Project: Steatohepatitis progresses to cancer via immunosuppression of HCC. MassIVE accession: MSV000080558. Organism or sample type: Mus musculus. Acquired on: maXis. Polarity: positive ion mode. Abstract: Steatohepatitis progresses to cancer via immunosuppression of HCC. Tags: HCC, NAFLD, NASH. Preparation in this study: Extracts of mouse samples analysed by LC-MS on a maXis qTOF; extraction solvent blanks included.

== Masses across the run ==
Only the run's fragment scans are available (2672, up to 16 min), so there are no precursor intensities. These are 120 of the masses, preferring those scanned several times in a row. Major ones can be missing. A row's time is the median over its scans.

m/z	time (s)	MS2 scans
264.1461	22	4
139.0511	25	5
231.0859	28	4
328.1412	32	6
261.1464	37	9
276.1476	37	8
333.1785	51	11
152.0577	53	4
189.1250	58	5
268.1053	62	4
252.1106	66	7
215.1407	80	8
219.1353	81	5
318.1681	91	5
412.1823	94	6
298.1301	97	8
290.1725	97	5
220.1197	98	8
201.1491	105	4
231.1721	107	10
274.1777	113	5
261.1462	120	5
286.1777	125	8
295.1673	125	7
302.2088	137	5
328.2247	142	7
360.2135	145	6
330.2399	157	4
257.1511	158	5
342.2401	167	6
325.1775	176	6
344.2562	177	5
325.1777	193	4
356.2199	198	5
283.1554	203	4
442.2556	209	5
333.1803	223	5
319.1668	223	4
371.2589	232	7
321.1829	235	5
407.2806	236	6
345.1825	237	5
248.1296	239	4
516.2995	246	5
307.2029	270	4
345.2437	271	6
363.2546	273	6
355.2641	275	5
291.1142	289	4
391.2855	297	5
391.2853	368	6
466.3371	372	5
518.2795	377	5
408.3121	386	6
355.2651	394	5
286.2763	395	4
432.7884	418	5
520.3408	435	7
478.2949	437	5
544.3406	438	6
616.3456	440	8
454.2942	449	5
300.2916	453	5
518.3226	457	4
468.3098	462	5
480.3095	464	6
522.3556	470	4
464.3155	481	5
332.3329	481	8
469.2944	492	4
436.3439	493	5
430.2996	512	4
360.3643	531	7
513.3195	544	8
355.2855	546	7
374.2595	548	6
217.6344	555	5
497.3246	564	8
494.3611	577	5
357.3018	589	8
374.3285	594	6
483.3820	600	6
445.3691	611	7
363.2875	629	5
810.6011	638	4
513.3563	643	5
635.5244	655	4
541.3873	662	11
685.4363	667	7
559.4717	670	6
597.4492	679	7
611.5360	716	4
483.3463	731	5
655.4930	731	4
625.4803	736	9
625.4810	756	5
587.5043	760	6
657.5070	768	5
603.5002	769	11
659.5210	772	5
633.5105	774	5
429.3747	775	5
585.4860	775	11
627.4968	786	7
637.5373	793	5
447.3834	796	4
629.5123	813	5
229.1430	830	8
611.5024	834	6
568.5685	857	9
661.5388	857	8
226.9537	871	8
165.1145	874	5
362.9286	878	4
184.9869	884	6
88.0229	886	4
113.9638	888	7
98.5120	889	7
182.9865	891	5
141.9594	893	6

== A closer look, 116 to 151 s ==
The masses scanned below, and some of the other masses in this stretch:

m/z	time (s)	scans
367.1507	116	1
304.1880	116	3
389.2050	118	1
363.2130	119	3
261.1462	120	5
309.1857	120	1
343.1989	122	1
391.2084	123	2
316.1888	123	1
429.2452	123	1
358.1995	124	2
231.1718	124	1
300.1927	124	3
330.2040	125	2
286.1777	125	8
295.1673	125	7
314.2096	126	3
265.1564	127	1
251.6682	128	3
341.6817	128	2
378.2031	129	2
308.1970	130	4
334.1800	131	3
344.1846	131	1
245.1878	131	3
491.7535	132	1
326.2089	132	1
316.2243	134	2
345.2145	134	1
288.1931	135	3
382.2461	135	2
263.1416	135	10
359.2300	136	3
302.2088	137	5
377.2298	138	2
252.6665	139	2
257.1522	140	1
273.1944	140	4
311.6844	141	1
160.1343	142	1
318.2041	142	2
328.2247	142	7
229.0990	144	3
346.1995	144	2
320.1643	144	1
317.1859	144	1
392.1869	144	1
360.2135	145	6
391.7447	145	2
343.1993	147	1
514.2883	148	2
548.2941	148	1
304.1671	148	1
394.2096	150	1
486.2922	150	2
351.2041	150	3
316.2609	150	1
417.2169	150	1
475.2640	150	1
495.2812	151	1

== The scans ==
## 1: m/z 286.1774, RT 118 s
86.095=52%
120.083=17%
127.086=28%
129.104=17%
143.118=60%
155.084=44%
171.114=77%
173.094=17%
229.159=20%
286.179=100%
Assigned product ions: 171.114 C8H15N2O2+, 143.118 C7H15N2O+, 86.095 C5H12N+. C13H24N3O4+; most likely C13H23N3O4 as [M+H]+. No structure assigned. Estimated probability 0.94.

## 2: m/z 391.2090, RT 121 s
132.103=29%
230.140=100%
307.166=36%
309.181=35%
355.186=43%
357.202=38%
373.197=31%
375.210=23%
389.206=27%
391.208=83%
C17H31N2O8+; most likely C17H30N2O8 as [M+H]+. No structure assigned. Estimated probability 0.92. Likely class: Carboxylic acids and derivatives.

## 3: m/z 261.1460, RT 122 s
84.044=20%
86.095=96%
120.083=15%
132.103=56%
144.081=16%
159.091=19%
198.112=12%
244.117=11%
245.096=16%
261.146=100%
Tentative: gamma-Glutamylleucine (C11H20N2O5, [M+H]+), CC(C)CC(N=C(O)CCC(N)C(=O)O)C(=O)O, or a close isomer.

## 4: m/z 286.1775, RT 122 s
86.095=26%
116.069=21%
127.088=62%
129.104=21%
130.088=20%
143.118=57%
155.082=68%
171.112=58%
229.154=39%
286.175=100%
Fragment formulas: 171.112 C8H15N2O2+, 155.082 C7H11N2O2+, 143.118 C7H15N2O+, 127.088 C6H11N2O+. C13H24N3O4+; most likely C13H23N3O4 as [M+H]+. No structure assigned. Estimated probability 0.95.

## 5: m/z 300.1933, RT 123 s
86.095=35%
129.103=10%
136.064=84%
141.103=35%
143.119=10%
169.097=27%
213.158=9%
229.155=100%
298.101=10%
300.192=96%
C14H26N3O4+; most likely C14H25N3O4 as [M+H]+. No structure assigned. Estimated probability 0.94.
Ranked candidates for C14H25N3O4 [M+H]+: Ala-Pro-Ile, CCC(C)C(NC(=O)C1CCCN1C(=O)C(C)N)C(=O)O, p=0.08; Ala-Pro-Leu, CC(C)CC(NC(=O)C1CCCN1C(=O)C(C)N)C(=O)O, p=0.04; something else, p=0.88

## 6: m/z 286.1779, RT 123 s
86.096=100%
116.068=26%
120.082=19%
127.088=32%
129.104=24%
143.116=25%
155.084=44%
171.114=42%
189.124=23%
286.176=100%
Fragments: 171.114 C8H15N2O2+, 155.084 C7H11N2O2+, 127.088 C6H11N2O+, 86.096 C5H12N+. C13H24N3O4+; most likely C13H23N3O4 as [M+H]+. No structure assigned. Estimated probability 0.90. Likely class: Polypeptides.
Ranked candidates for C13H23N3O4 [M+H]+: Gly-Pro-Leu, CC(C)CC(NC(=O)C1CCCN1C(=O)CN)C(=O)O, p=0.21; Gly-Pro-Ile, CCC(C)C(NC(=O)C1CCCN1C(=O)CN)C(=O)O, p=0.21; something else, p=0.58

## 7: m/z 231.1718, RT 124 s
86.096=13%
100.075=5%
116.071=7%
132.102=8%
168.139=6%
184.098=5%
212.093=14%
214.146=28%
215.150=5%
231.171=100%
C11H23N2O3+; most likely C11H22N2O3 as [M+H]+. No structure assigned. Estimated probability 0.98.
Ranked candidates for C11H22N2O3 [M+H]+: 2-(5-aminopentanoylamino)-4-methylpentanoic acid, CC(C)CC(NC(=O)CCCCN)C(=O)O, p=0.36; 2-(5-aminopentanoylamino)-3-methylpentanoic acid, CCC(C)C(NC(=O)CCCCN)C(=O)O (in silico), p=0.03; something else, p=0.61

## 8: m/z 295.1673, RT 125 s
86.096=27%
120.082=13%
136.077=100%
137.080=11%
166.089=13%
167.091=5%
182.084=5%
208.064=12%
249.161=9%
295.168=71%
Formula C15H22N2O4, ion [M+H]+. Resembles H-Tyr-Leu-OH (CC(C)CC(NC(=O)C(N)Cc1ccc(O)cc1)C(=O)O) but not peak for peak; possibly an isomer.

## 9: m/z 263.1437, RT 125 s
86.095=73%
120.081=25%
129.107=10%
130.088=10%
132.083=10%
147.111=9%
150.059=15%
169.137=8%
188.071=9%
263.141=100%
Fragment formulas: 150.059 C5H12NO2S+, 130.088 C6H12NO2+, 120.081 C8H10N+, 86.095 C5H12N+. C11H23N2O3S+; most likely C11H22N2O3S as [M+H]+. No structure assigned. Estimated probability 0.83. Likely class: Carboxylic acids and derivatives.

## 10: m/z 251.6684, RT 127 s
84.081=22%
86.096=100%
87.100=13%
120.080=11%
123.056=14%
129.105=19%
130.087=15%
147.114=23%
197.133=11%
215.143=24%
Unassigned.

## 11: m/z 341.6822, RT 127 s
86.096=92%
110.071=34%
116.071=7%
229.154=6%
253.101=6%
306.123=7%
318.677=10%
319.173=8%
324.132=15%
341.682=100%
Low-mass fragments fit 116.071 C5H10NO2+, 86.096 C5H12N+.

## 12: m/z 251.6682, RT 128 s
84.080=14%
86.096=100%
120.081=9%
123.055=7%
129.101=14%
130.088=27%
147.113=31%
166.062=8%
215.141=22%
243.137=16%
Not annotated.

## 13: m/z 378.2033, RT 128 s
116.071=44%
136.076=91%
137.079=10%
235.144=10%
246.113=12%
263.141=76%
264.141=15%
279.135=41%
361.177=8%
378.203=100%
Peaks explained: 279.135 C14H19N2O4+, 263.141 C14H19N2O3+, 136.076 C8H10NO+, 116.071 C5H10NO2+. Tentatively Val-Tyr-Pro, CC(C)C(N)C(=O)NC(Cc1ccc(O)cc1)C(=O)N1CCCC1C(=O)O or a related isomer (C19H27N3O5, [M+H]+). Estimated probability 0.52.
Ranked candidates for C19H27N3O5 [M+H]+: Val-Tyr-Pro, CC(C)C(N)C(=O)NC(Cc1ccc(O)cc1)C(=O)N1CCCC1C(=O)O, p=0.13; NCCCCC(=O)NC(Cc1ccc(O)cc1)C(=O)N1CCCC1C(=O)O (in silico), p=0.11; Tyr-Val-Pro, CC(C)C(NC(=O)C(N)Cc1ccc(O)cc1)C(=O)N1CCCC1C(=O)O, p=0.07; something else, p=0.69

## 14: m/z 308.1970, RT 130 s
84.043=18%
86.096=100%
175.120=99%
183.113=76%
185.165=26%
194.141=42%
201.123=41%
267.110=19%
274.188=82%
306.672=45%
Fragment formulas: 201.123 C9H17N2O3+, 185.165 C10H21N2O+, 183.113 C9H15N2O2+, 86.096 C5H12N+, 84.043 C4H6NO+. C16H26N3O3+; most likely C16H25N3O3 as [M+H]+. No structure assigned. Estimated probability 0.72.

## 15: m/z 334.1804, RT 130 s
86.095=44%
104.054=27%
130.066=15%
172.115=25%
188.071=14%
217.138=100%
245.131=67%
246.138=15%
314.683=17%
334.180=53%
Best ion formula, uncertain: C14H28N3O4S+. Estimated probability 0.51.

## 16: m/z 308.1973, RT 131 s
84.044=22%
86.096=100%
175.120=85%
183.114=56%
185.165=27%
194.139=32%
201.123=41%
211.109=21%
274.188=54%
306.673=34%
Assigned ions: 211.109 C10H15N2O3+, 201.123 C9H17N2O3+, 185.165 C10H21N2O+, 183.114 C9H15N2O2+, 86.096 C5H12N+, 84.044 C4H6NO+. C16H26N3O3+; most likely C16H25N3O3 as [M+H]+. No structure assigned. Estimated probability 0.72.

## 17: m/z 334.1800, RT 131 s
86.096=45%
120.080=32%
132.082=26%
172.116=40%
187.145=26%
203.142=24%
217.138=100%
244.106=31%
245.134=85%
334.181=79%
C14H28N3O4S+; most likely C14H27N3O4S as [M+H]+. No structure assigned. A better scan would help confirm this. Estimated probability 0.87.
Ranked candidates for C14H27N3O4S [M+H]+: Met-Leu-Ala, CSCCC(N)C(=O)NC(CC(C)C)C(=O)NC(C)C(=O)O, p=0.11; Met-Ile-Ala, CCC(C)C(NC(=O)C(N)CCSC)C(=O)NC(C)C(=O)O, p=0.07; something else, p=0.82

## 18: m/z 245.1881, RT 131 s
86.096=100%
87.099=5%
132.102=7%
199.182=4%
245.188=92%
Fragments: 199.182 C11H23N2O+, 132.102 C6H14NO2+, 86.096 C5H12N+. C12H25N2O3+; most likely C12H24N2O3 as [M+H]+. No structure assigned. Estimated probability 0.99.
Ranked candidates for C12H24N2O3 [M+H]+: Isoleucylisoleucine, CCC(C)C(N)C(=O)NC(C(=O)O)C(C)CC, p=0.06; Leucylleucine, CC(C)CC(N)C(=O)NC(CC(C)C)C(=O)O, p=0.05; H-Leu-Ile-OH, CCC(C)C(NC(=O)C(N)CC(C)C)C(=O)O, p=0.05; H-Ile-Leu-OH, CCC(C)C(N)C(=O)NC(CC(C)C)C(=O)O, p=0.04; something else, p=0.80

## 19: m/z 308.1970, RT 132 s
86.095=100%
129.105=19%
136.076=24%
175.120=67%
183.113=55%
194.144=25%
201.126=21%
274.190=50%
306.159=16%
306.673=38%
Fragments: 183.113 C9H15N2O2+, 136.076 C8H10NO+, 86.095 C5H12N+. Best ion formula, uncertain: C16H26N3O3+. Estimated probability 0.74.

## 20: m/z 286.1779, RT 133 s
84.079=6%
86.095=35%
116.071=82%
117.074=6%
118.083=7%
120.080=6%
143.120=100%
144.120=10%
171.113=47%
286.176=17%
C13H24N3O4+; most likely C13H23N3O4 as [M+H]+. No structure assigned. A better scan would help confirm this. Estimated probability 0.81.
Ranked candidates for C13H23N3O4 [M+H]+: Gly-Leu-Pro, CC(C)CC(NC(=O)CN)C(=O)N1CCCC1C(=O)O, p=0.15; Gly-Ile-Pro, CCC(C)C(NC(=O)CN)C(=O)N1CCCC1C(=O)O, p=0.10; CC(C)CC(N)C(=O)NCC(=O)N1CCCC1C(=O)O, p=0.08; Ile-Gly-Pro, CCC(C)C(N)C(=O)NCC(=O)N1CCCC1C(=O)O, p=0.06; Ala-Val-Pro, CC(N)C(=O)NC(C(=O)N1CCCC1C(=O)O)C(C)C, p=0.05; something else, p=0.56

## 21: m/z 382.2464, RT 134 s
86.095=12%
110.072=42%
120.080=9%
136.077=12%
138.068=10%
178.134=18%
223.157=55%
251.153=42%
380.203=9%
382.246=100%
C18H32N5O4+; most likely C18H31N5O4 as [M+H]+. No structure assigned. Estimated probability 0.93.
Ranked candidates for C18H31N5O4 [M+H]+: CC(C)CC(NC(=O)C(CC(C)C)NC(=O)C(N)Cc1cnc[nH]1)C(=O)O, p=0.16; CCC(C)C(NC(=O)C(CC(C)C)NC(=O)C(N)Cc1cnc[nH]1)C(=O)O, p=0.08; CCC(C)C(NC(=O)C(NC(=O)C(N)Cc1cnc[nH]1)C(C)CC)C(=O)O, p=0.08; CCC(C)C(NC(=O)C(N)Cc1cnc[nH]1)C(=O)NC(CC(C)C)C(=O)O, p=0.06; something else, p=0.62

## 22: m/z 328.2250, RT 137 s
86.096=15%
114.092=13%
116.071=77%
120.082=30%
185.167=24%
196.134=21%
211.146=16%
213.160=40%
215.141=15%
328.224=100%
Tentatively Ile-Val-Pro, CCC(C)C(N)C(=O)NC(C(=O)N1CCCC1C(=O)O)C(C)C or a related isomer (C16H29N3O4, [M+H]+). Estimated probability 0.50.
Ranked candidates for C16H29N3O4 [M+H]+: Leu-Val-Pro, CC(C)CC(N)C(=O)NC(C(=O)N1CCCC1C(=O)O)C(C)C, p=0.06; Ile-Val-Pro, CCC(C)C(N)C(=O)NC(C(=O)N1CCCC1C(=O)O)C(C)C, p=0.06; something else, p=0.88

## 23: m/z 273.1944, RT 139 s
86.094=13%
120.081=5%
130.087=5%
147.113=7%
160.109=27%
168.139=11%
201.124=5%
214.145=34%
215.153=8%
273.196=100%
C12H25N4O3+; most likely C12H24N4O3 as [M+H]+. No structure assigned. A better scan would help confirm this. Estimated probability 0.91.
Ranked candidates for C12H24N4O3 [M+H]+: CCC(C)C(NC(=O)CCCCNC(=N)N)C(=O)O (in silico), p=0.11; CC(C)CC(NC(=O)CCCCNC(=N)N)C(=O)O (in silico), p=0.07; something else, p=0.82

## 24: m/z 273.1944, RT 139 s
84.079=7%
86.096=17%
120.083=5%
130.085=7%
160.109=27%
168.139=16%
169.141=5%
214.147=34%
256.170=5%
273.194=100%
C12H25N4O3+; most likely C12H24N4O3 as [M+H]+. No structure assigned. Estimated probability 0.92. Likely class: Carboxylic acids and derivatives. A better scan would help confirm this.
Ranked candidates for C12H24N4O3 [M+H]+: CCC(C)C(NC(=O)CCCCNC(=N)N)C(=O)O (in silico), p=0.11; CC(C)CC(NC(=O)CCCCNC(=N)N)C(=O)O (in silico), p=0.07; something else, p=0.82

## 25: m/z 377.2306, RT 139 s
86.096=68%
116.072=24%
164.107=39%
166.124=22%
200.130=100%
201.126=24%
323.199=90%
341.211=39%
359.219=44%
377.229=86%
C17H33N2O7+; most likely C17H32N2O7 as [M+H]+. No structure assigned. Estimated probability 0.78.

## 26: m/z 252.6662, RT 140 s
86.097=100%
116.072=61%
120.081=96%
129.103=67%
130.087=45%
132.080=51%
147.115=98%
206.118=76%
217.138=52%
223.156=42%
No annotation.

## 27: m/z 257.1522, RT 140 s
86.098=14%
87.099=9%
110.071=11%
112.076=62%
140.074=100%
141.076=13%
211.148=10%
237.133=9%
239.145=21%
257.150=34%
Composition C12H21N2O4+; not identified further. A better scan would help confirm this.

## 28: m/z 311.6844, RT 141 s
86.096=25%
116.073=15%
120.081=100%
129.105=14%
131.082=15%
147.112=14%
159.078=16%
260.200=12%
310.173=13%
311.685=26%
Low-mass fragments fit 86.096 C5H12N+.

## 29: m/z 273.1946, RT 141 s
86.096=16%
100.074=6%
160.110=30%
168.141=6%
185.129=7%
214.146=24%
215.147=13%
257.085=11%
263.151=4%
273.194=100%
C12H25N4O3+; most likely C12H24N4O3 as [M+H]+. No structure assigned. Estimated probability 0.92. Likely class: Carboxylic acids and derivatives. A better scan would help confirm this.
Ranked candidates for C12H24N4O3 [M+H]+: CCC(C)C(NC(=O)CCCCNC(=N)N)C(=O)O (in silico), p=0.11; CC(C)CC(NC(=O)CCCCNC(=N)N)C(=O)O (in silico), p=0.07; something else, p=0.82

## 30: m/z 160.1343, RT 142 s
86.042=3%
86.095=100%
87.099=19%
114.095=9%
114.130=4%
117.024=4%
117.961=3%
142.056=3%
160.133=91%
Composition C8H18NO2+; not identified further. A better scan would help confirm this. Estimated probability 0.96.

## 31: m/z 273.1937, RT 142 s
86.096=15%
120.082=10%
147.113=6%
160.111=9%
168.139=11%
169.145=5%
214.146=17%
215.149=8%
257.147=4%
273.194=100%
C12H25N4O3+; most likely C12H24N4O3 as [M+H]+. No structure assigned. A better scan would help confirm this. Estimated probability 0.92.
Ranked candidates for C12H24N4O3 [M+H]+: CCC(C)C(NC(=O)CCCCNC(=N)N)C(=O)O (in silico), p=0.11; CC(C)CC(NC(=O)CCCCNC(=N)N)C(=O)O (in silico), p=0.07; something else, p=0.82

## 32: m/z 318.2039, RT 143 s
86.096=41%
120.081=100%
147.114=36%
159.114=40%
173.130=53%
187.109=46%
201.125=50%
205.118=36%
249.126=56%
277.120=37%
C14H28N3O5+; most likely C14H27N3O5 as [M+H]+. No structure assigned. A better scan would help confirm this. Estimated probability 0.74.
Ranked candidates for C14H27N3O5 [M+H]+: Leu-Ser-Val, CC(C)CC(N)C(=O)NC(CO)C(=O)NC(C(=O)O)C(C)C, p=0.11; Ser-Val-Ile, CCC(C)C(NC(=O)C(NC(=O)C(N)CO)C(C)C)C(=O)O, p=0.09; Ile-Ser-Val, CCC(C)C(N)C(=O)NC(CO)C(=O)NC(C(=O)O)C(C)C, p=0.06; Ser-Ile-Val, CCC(C)C(NC(=O)C(N)CO)C(=O)NC(C(=O)O)C(C)C, p=0.06; Val-Ser-Ile, CCC(C)C(NC(=O)C(CO)NC(=O)C(N)C(C)C)C(=O)O, p=0.05; something else, p=0.63

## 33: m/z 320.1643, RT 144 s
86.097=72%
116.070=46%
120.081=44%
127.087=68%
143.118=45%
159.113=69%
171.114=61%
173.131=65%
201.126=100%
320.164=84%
C16H22N3O4+; most likely C16H21N3O4 as [M+H]+. No structure assigned. A better scan would help confirm this. Estimated probability 0.76.
Ranked candidates for C16H21N3O4 [M+H]+: Gly-Phe-Pro, NCC(=O)NC(Cc1ccccc1)C(=O)N1CCCC1C(=O)O, p=0.07; Gly-Pro-Phe, NCC(=O)N1CCCC1C(=O)NC(Cc1ccccc1)C(=O)O, p=0.07; something else, p=0.86

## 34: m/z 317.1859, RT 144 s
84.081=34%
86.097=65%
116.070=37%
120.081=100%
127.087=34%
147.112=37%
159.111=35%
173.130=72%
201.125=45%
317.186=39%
Best ion formula, uncertain: C13H25N4O5+. The call may need more than this one scan. Estimated probability 0.58.
Ranked candidates for C13H24N4O5 [M+H]+: Gln-Ala-Val, CC(NC(=O)C(N)CCC(N)=O)C(=O)NC(C(=O)O)C(C)C, p=0.30; something else, p=0.70

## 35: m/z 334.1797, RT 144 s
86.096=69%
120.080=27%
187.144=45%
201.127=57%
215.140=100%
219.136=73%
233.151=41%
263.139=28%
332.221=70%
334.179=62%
Best ion formula, uncertain: C17H24N3O4+. A better scan would help confirm this. Estimated probability 0.63.

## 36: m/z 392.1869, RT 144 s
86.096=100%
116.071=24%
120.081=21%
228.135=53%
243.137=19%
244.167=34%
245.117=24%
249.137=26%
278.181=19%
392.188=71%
Tentative formulas, best first: C16H30N3O6S+ 0.09. Low-mass fragments fit 116.071 C5H10NO2+, 86.096 C5H12N+.

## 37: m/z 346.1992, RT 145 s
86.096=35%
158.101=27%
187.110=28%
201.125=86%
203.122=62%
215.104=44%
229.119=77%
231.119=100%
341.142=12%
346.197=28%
Assigned ions: 229.119 C10H17N2O4+, 201.125 C9H17N2O3+. C15H28N3O6+; most likely C15H27N3O6 as [M+H]+. No structure assigned. Estimated probability 0.94.

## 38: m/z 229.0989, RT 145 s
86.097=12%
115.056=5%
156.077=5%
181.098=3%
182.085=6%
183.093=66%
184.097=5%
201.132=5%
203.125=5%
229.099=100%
C13H13N2O2+; most likely C13H12N2O2 as [M+H]+. No structure assigned. Estimated probability 0.84.

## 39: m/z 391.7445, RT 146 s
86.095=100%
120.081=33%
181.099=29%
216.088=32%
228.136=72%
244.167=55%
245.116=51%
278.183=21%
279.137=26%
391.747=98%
Low-mass fragments fit 86.095 C5H12N+.

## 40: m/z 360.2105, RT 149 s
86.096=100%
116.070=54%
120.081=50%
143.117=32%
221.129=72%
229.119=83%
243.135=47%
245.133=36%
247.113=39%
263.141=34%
C16H30N3O6+; most likely C16H29N3O6 as [M+H]+. No structure assigned. A better scan would help confirm this. Estimated probability 0.85.

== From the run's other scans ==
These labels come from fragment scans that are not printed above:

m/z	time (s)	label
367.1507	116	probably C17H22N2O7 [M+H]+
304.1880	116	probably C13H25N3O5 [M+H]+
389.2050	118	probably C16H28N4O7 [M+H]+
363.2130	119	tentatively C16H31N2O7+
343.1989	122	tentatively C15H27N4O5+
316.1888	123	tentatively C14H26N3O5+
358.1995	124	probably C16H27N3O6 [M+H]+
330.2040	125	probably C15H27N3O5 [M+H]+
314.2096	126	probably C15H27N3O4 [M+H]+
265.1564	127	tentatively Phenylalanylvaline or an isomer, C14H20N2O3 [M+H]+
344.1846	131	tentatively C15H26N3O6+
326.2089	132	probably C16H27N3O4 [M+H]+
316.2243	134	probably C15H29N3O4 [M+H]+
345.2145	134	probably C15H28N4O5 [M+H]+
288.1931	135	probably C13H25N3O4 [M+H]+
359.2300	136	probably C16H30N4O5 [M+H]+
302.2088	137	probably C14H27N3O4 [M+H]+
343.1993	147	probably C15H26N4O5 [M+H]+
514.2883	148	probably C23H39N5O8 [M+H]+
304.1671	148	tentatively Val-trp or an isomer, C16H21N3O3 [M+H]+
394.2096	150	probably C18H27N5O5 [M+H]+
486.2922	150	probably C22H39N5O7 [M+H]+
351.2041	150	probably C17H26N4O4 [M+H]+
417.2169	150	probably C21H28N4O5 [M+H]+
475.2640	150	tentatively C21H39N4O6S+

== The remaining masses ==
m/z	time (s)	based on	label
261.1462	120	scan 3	tentatively gamma-Glutamylleucine or an isomer, C11H20N2O5 [M+H]+
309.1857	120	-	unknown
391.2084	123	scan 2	probably C17H30N2O8 [M+H]+
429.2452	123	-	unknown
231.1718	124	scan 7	probably C11H22N2O3 [M+H]+
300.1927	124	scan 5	probably C14H25N3O4 [M+H]+
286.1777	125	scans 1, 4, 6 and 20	probably C13H23N3O4 [M+H]+
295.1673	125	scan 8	tentatively H-Tyr-Leu-OH or an isomer, C15H22N2O4 [M+H]+
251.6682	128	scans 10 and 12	unknown
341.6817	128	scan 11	unknown
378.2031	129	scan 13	tentatively Val-Tyr-Pro or an isomer, C19H27N3O5 [M+H]+
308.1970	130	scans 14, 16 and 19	probably C16H25N3O3 [M+H]+
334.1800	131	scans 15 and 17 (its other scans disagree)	probably C14H27N3O4S [M+H]+
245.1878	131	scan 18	probably C12H24N2O3 [M+H]+
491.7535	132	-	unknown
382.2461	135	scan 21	probably C18H31N5O4 [M+H]+
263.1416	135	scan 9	probably C11H22N2O3S [M+H]+
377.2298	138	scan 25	probably C17H32N2O7 [M+H]+
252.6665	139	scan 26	unknown
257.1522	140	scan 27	probably C12H21N2O4+
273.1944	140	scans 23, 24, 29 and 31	probably C12H24N4O3 [M+H]+
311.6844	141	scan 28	unknown
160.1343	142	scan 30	probably C8H18NO2+
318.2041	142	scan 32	probably C14H27N3O5 [M+H]+
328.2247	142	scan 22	tentatively Ile-Val-Pro or an isomer, C16H29N3O4 [M+H]+
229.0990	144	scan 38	probably C13H12N2O2 [M+H]+
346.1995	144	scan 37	probably C15H27N3O6 [M+H]+
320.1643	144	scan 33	probably C16H21N3O4 [M+H]+
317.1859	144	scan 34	tentatively C13H25N4O5+
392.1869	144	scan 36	unknown
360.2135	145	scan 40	probably C16H29N3O6 [M+H]+
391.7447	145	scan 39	unknown
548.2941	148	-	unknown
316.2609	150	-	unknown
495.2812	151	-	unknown